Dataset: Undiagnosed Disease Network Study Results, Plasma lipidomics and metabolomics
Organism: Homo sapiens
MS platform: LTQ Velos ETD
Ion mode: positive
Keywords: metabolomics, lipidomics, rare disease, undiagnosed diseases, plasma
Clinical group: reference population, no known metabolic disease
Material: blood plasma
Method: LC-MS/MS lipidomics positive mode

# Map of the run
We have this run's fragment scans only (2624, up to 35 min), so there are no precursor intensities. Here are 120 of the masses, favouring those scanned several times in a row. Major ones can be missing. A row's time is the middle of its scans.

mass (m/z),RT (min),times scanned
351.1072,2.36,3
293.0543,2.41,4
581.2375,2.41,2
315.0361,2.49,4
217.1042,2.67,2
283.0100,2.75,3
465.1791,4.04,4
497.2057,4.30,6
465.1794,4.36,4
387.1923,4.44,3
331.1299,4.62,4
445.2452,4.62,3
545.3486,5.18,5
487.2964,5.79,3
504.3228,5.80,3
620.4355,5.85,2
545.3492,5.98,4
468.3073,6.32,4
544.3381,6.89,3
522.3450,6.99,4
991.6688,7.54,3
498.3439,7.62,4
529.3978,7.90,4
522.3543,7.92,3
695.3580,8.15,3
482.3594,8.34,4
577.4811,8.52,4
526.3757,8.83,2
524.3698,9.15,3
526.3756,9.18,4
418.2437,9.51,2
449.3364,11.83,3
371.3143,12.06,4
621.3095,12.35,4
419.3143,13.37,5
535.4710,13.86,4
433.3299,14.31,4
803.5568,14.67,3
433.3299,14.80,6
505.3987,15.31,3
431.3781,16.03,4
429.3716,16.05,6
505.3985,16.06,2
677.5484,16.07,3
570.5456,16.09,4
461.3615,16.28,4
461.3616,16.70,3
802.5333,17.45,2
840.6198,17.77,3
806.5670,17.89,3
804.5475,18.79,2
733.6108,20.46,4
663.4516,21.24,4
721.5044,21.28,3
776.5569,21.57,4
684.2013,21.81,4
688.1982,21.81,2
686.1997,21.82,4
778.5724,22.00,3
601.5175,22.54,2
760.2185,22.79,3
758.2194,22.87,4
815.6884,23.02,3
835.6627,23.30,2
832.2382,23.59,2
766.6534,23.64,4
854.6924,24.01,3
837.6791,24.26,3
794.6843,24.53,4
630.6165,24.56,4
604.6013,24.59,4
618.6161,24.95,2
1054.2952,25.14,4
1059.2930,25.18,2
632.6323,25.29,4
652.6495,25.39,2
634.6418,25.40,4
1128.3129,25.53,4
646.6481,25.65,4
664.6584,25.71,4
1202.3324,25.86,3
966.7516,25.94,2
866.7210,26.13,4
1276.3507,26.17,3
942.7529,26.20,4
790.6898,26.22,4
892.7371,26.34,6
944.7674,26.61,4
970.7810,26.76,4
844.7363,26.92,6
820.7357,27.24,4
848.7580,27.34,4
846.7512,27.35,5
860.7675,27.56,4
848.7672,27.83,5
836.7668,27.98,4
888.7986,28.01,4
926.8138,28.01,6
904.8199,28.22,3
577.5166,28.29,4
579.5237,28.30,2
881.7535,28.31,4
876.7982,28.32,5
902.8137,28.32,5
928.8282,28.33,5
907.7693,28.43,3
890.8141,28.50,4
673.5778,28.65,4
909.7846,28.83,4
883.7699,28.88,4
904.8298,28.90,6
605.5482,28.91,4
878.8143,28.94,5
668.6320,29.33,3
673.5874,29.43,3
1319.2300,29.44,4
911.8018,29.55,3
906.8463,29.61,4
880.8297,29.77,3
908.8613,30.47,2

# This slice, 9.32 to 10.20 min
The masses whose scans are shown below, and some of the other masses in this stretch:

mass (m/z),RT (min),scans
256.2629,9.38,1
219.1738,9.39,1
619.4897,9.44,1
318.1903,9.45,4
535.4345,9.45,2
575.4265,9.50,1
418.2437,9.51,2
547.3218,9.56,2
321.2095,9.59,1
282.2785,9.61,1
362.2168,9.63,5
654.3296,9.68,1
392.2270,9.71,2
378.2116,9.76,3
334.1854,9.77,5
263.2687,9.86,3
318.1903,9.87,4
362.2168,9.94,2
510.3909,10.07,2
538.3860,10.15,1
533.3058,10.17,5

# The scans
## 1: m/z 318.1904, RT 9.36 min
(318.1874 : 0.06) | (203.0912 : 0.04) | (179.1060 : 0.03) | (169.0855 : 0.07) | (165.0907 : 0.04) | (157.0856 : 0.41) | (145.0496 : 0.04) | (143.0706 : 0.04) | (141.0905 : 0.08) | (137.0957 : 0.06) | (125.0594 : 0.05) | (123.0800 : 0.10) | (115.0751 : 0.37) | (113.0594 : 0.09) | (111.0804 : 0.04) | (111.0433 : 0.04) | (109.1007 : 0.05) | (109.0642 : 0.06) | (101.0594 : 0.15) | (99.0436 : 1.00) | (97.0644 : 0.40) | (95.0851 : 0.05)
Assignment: Ion C15H28NO6+, likely [M+NH4]+ of C15H24O6; structure open.
Ranked candidates for C15H24O6 [M+NH4]+: 11% CC=COC1C(C2COC(C)(C)O2)OC2OC(C)(C)OC21; 89% not listed

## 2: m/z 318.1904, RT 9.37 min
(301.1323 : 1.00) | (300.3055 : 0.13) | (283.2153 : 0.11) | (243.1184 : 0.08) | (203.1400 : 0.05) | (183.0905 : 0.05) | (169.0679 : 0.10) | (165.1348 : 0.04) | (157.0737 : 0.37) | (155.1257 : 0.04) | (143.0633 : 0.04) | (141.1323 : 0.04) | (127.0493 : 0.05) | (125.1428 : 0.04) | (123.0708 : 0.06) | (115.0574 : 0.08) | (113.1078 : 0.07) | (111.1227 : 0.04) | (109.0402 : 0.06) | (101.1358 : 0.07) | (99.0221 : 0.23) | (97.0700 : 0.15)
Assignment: The ion is C15H28NO6+. This scan alone may not settle the call. Much of the strong signal is not assigned to this ion.

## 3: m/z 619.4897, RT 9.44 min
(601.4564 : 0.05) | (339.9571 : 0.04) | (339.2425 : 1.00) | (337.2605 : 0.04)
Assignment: Tentative composition C36H68NaO6+. This scan alone may not settle the call.

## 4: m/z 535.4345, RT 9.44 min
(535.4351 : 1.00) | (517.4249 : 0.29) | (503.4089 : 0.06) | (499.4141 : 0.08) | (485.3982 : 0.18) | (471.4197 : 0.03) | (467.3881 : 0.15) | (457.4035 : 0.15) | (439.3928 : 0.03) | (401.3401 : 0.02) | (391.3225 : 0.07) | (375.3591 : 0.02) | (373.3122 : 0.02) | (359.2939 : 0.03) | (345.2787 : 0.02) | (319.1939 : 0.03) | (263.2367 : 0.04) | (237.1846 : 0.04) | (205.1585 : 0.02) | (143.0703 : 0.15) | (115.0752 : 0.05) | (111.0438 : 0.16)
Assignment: Tentative composition C33H59O5+.

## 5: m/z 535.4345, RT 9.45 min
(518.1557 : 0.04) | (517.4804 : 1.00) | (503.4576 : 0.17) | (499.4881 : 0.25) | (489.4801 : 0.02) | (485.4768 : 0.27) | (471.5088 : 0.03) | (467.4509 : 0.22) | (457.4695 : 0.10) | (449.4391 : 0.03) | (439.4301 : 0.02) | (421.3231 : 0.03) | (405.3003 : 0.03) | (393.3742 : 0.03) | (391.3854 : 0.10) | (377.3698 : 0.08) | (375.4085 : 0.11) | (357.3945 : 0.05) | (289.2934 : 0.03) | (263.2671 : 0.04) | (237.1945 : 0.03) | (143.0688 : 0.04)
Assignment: Tentative composition C33H59O5+. This scan alone may not settle the call. Much of the strong signal is not assigned to this ion.

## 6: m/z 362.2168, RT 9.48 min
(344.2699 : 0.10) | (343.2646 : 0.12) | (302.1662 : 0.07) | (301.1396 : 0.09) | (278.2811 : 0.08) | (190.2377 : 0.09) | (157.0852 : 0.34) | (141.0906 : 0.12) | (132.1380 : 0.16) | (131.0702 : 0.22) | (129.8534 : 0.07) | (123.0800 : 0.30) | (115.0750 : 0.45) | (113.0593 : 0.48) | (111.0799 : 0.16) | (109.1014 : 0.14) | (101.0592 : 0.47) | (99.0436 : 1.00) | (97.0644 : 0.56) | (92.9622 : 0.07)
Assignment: Fragments: 99.0436 C5H7O2+, 97.0644 C6H9O+. Ion C17H32NO7+, likely [M+NH4]+ of C17H28O7; structure open.

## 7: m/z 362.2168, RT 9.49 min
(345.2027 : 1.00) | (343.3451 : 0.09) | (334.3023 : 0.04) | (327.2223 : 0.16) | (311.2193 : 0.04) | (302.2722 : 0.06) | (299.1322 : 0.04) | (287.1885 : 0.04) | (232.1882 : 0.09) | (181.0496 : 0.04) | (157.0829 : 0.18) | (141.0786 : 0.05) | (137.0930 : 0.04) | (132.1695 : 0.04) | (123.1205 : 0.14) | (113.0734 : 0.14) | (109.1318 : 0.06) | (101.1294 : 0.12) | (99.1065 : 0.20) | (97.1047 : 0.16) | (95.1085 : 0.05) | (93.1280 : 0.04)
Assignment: The ion is C17H32NO7+. This scan alone may not settle the call. Much of the strong signal is not assigned to this ion.

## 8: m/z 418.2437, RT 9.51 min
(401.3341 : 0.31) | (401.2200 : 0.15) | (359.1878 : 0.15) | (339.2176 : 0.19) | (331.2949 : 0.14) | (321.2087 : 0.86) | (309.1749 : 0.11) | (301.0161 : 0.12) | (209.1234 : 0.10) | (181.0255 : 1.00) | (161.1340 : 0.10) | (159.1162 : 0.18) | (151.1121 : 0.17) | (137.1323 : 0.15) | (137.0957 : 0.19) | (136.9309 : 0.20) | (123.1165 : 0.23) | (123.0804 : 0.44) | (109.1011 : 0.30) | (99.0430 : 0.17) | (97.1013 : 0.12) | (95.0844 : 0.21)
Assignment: Fragments with one fitting formula: 159.1162 C12H15+, 151.1121 C10H15O+, 123.1165 C9H15+, 123.0804 C8H11O+, 109.1011 C8H13+. No formula scored well. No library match.

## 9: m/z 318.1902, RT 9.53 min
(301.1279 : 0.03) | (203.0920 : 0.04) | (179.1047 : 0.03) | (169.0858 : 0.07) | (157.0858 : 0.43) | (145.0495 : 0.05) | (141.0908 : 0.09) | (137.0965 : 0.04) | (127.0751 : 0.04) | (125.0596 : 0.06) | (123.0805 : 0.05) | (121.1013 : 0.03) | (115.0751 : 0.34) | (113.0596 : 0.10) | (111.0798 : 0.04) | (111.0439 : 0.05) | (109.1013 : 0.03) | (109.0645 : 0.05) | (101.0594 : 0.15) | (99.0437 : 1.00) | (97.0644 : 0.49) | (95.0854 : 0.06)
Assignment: Assigned product ions: 99.0437 C5H7O2+, 97.0644 C6H9O+. Ion C15H28NO6+, likely [M+NH4]+ of C15H24O6; structure open.
Ranked candidates for C15H24O6 [M+NH4]+: 11% CC=COC1C(C2COC(C)(C)O2)OC2OC(C)(C)OC21; 89% not listed

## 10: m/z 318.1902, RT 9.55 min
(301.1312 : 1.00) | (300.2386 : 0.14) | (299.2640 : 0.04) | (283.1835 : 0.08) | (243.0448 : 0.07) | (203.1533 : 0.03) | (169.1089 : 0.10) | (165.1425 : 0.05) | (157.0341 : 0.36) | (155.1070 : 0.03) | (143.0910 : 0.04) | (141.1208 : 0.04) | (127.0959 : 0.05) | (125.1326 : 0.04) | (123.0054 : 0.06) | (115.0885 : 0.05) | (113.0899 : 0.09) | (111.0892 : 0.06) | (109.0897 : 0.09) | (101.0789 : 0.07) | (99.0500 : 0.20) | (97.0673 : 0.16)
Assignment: The ion is C15H28NO6+. This scan alone may not settle the call. Much of the strong signal is not assigned to this ion.

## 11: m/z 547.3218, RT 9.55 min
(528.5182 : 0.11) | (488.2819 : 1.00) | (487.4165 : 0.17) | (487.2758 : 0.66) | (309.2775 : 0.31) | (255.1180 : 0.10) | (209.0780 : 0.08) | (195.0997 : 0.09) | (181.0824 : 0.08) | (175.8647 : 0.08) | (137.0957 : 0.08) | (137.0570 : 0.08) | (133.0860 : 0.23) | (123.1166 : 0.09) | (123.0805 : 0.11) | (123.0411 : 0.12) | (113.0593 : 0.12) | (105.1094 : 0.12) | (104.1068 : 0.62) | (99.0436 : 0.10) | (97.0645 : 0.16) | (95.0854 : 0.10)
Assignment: Fragments with one fitting formula: 133.0860 C6H13O3+, 123.1166 C9H15+, 123.0805 C8H11O+, 104.1068 C5H14NO+, 95.0854 C7H11+. Commonly read as 133.0860 (polyethylene glycol unit), 104.1068 (choline), though other structures fit. Candidate ion formulas, none certain: C26H47N2O10+, score 0.09. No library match.

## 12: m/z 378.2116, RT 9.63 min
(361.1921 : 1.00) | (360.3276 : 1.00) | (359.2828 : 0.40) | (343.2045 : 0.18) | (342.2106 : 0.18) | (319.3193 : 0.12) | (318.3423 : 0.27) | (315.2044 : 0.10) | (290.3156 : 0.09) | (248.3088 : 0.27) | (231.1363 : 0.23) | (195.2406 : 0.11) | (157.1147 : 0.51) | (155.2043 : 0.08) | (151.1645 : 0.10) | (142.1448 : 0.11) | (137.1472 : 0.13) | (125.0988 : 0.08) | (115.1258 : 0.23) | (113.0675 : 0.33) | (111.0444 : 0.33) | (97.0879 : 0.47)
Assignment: Fragments with one fitting formula: 111.0444 C6H7O2+. No formula scored well. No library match.

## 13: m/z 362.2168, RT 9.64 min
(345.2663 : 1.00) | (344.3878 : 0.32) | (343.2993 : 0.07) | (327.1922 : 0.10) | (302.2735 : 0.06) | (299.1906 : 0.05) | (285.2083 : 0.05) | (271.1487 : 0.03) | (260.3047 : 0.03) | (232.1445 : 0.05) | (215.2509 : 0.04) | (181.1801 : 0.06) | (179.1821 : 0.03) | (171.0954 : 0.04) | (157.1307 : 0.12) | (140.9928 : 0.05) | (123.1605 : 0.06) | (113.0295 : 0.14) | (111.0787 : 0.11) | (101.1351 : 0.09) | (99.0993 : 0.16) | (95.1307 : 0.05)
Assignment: The ion is C17H32NO7+. This scan alone may not settle the call. Much of the strong signal is not assigned to this ion.

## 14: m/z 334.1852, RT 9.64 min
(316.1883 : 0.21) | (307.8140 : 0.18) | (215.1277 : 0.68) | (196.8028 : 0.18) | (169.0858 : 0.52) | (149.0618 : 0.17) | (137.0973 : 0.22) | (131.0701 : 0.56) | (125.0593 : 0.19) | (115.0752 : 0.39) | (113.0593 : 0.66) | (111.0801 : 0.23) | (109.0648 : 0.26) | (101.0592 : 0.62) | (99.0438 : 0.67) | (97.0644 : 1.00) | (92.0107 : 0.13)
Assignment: Ion C15H28NO7+, likely [M+NH4]+ of C15H24O7; structure open. This scan alone may not settle the call.

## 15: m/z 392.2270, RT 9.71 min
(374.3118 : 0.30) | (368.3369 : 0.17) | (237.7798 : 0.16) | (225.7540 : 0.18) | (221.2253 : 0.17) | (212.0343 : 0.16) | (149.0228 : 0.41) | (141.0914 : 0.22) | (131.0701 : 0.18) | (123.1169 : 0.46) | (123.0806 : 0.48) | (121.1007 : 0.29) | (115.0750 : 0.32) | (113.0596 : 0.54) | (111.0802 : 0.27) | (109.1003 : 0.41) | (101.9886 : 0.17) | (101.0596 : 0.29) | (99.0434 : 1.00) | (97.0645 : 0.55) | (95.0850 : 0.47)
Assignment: Tentative composition C18H34NO8+. This scan alone may not settle the call.

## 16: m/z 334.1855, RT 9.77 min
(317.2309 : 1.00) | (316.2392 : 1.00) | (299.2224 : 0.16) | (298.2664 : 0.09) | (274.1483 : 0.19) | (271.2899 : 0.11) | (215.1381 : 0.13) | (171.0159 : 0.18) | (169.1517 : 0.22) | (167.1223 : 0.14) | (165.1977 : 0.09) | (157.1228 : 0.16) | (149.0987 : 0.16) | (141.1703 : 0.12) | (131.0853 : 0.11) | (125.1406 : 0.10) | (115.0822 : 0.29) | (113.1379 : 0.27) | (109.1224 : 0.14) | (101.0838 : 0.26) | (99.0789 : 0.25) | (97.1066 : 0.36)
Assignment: The ion is C15H28NO7+. This scan alone may not settle the call. Much of the strong signal is not assigned to this ion.

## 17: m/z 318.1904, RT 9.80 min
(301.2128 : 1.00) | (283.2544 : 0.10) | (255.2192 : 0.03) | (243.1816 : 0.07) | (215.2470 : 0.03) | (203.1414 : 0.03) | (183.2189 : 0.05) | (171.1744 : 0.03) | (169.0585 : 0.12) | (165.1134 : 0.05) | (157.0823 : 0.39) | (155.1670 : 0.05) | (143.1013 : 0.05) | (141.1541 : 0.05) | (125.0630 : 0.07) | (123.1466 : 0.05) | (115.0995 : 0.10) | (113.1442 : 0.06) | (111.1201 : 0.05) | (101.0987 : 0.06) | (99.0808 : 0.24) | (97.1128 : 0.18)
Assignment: The ion is C15H28NO6+. This scan alone may not settle the call. Much of the strong signal is not assigned to this ion.

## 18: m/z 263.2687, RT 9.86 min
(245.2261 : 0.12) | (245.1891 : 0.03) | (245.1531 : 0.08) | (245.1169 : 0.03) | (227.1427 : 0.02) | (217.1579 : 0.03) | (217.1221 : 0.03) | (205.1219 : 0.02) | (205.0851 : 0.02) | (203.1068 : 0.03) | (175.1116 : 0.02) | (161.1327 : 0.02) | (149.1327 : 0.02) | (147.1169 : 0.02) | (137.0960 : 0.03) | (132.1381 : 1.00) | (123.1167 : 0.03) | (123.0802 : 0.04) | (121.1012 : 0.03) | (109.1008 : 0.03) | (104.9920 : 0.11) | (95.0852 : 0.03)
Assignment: Tentative composition C14H35N2O2+.

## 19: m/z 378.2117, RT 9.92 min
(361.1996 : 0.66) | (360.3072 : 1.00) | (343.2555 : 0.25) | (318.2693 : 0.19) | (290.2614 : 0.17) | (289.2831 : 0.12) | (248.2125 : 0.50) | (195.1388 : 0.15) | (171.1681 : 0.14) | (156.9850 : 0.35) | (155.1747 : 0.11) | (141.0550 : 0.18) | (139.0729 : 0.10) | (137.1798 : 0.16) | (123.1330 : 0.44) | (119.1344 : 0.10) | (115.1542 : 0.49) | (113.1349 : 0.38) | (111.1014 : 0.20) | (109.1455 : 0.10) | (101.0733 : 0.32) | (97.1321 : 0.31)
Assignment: Fragments with one fitting formula: 141.0550 C7H9O3+. No formula scored well. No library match.

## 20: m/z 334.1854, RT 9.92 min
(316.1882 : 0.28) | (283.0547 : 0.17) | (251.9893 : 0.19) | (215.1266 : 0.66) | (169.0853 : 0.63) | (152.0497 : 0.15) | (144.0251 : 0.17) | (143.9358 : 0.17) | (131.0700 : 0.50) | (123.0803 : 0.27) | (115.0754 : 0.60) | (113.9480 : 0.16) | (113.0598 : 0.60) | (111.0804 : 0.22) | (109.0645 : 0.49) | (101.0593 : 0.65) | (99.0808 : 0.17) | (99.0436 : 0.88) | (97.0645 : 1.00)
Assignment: Ion C15H28NO7+, likely [M+NH4]+ of C15H24O7; structure open. This scan alone may not settle the call.

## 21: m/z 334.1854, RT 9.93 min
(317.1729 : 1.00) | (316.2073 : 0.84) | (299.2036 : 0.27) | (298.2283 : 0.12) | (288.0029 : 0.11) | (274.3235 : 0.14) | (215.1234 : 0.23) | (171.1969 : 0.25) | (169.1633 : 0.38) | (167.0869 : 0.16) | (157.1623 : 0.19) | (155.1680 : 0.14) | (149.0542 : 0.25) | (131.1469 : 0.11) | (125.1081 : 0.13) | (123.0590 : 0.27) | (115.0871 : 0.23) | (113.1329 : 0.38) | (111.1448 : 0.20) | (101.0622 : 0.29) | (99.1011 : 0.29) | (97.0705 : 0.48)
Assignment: Tentative composition C15H28NO7+. This scan alone may not settle the call. Much of the strong signal is not assigned to this ion.

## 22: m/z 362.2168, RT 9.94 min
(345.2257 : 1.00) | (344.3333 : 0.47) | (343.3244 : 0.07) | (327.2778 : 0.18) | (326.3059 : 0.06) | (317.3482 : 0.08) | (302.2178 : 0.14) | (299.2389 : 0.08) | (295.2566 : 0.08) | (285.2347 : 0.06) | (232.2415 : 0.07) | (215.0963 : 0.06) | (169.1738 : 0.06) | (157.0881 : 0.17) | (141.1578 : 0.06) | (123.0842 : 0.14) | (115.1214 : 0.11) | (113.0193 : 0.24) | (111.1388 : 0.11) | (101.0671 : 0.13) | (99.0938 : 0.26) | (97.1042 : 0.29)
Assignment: The ion is C17H32NO7+. This scan alone may not settle the call. Much of the strong signal is not assigned to this ion.

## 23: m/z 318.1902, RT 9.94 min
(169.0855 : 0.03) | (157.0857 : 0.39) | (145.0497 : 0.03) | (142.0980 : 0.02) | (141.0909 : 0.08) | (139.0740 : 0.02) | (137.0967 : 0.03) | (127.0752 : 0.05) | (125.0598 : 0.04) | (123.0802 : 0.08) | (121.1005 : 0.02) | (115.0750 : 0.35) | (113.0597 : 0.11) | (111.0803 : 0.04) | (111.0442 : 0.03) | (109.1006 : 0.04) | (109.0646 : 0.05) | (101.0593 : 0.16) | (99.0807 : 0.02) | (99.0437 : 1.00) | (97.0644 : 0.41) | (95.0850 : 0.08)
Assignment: Fragments: 157.0857 C8H13O3+, 99.0437 C5H7O2+, 97.0644 C6H9O+. Ion C15H28NO6+, likely [M+NH4]+ of C15H24O6; structure open.
Ranked candidates for C15H24O6 [M+NH4]+: 11% CC=COC1C(C2COC(C)(C)O2)OC2OC(C)(C)OC21; 89% not listed

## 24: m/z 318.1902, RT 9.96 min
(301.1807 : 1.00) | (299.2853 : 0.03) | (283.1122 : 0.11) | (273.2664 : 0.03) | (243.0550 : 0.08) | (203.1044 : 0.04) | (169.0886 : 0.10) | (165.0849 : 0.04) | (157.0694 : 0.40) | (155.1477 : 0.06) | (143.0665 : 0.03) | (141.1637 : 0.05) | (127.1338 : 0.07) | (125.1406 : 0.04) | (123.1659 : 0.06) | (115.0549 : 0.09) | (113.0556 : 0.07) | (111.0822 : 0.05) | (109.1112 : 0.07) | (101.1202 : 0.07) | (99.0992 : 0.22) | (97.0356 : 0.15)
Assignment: The ion is C15H28NO6+. This scan alone may not settle the call. Much of the strong signal is not assigned to this ion.

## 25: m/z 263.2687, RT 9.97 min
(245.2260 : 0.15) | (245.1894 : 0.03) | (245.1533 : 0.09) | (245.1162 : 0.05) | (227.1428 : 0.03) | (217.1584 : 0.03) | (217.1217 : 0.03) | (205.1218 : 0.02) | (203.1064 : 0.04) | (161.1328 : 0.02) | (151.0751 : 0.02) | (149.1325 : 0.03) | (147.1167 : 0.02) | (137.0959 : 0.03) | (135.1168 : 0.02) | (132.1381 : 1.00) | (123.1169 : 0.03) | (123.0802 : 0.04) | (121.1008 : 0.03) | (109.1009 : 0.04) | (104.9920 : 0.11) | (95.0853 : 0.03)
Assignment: Tentative composition C14H35N2O2+.

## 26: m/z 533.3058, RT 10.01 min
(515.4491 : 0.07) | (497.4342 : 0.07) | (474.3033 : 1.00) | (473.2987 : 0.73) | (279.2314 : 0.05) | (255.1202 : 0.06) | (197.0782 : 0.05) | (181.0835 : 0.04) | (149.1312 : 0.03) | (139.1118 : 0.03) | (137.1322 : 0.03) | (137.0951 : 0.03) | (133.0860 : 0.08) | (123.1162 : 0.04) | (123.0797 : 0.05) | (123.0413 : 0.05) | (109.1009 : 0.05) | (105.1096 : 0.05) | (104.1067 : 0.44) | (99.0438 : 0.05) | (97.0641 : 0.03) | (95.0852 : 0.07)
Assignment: Tentative composition C28H46NaO8+. This scan alone may not settle the call. Much of the strong signal is not assigned to this ion.

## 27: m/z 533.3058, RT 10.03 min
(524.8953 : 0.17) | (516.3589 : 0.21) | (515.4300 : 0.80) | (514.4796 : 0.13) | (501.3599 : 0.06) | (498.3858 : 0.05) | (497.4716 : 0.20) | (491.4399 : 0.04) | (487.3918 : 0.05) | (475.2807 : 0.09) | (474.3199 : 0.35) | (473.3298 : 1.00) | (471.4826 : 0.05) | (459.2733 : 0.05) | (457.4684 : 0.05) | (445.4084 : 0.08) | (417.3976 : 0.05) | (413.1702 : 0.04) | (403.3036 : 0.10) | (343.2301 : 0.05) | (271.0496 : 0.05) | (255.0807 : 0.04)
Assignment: Tentative composition C28H46NaO8+. This scan alone may not settle the call. Much of the strong signal is not assigned to this ion.

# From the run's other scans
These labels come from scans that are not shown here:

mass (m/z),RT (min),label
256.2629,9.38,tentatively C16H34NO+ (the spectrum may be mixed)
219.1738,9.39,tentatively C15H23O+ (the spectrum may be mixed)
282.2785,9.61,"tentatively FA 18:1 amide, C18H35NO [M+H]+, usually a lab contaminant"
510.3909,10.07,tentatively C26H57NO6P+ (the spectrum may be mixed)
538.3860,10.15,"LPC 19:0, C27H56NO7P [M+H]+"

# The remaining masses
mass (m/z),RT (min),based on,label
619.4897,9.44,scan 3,tentatively C36H68NaO6+
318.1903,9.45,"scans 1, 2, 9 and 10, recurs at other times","probably C15H24O6 [M+NH4]+ (perhaps background, or a peak's tail)"
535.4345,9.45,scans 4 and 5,tentatively C33H59O5+
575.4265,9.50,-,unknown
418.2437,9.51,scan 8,unknown
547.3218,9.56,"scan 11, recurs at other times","unknown (perhaps background, or a peak's tail)"
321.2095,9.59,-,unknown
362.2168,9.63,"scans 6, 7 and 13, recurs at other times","probably C17H28O7 [M+NH4]+ (perhaps background, or a peak's tail)"
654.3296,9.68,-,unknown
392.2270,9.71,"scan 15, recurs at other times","tentatively C18H34NO8+ (perhaps background, or a peak's tail)"
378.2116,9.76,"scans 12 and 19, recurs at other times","unknown (perhaps background, or a peak's tail)"
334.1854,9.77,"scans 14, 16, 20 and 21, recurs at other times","probably C15H24O7 [M+NH4]+ (perhaps background, or a peak's tail)"
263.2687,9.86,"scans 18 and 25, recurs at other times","tentatively C14H35N2O2+ (perhaps background, or a peak's tail)"
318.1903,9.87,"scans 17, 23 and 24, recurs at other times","probably C15H24O6 [M+NH4]+ (perhaps background, or a peak's tail)"
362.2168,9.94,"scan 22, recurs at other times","probably C17H32NO7+ (the spectrum may be mixed) (perhaps background, or a peak's tail)"
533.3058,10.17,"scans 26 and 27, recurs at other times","tentatively C28H46NaO8+ (the spectrum may be mixed) (perhaps background, or a peak's tail)"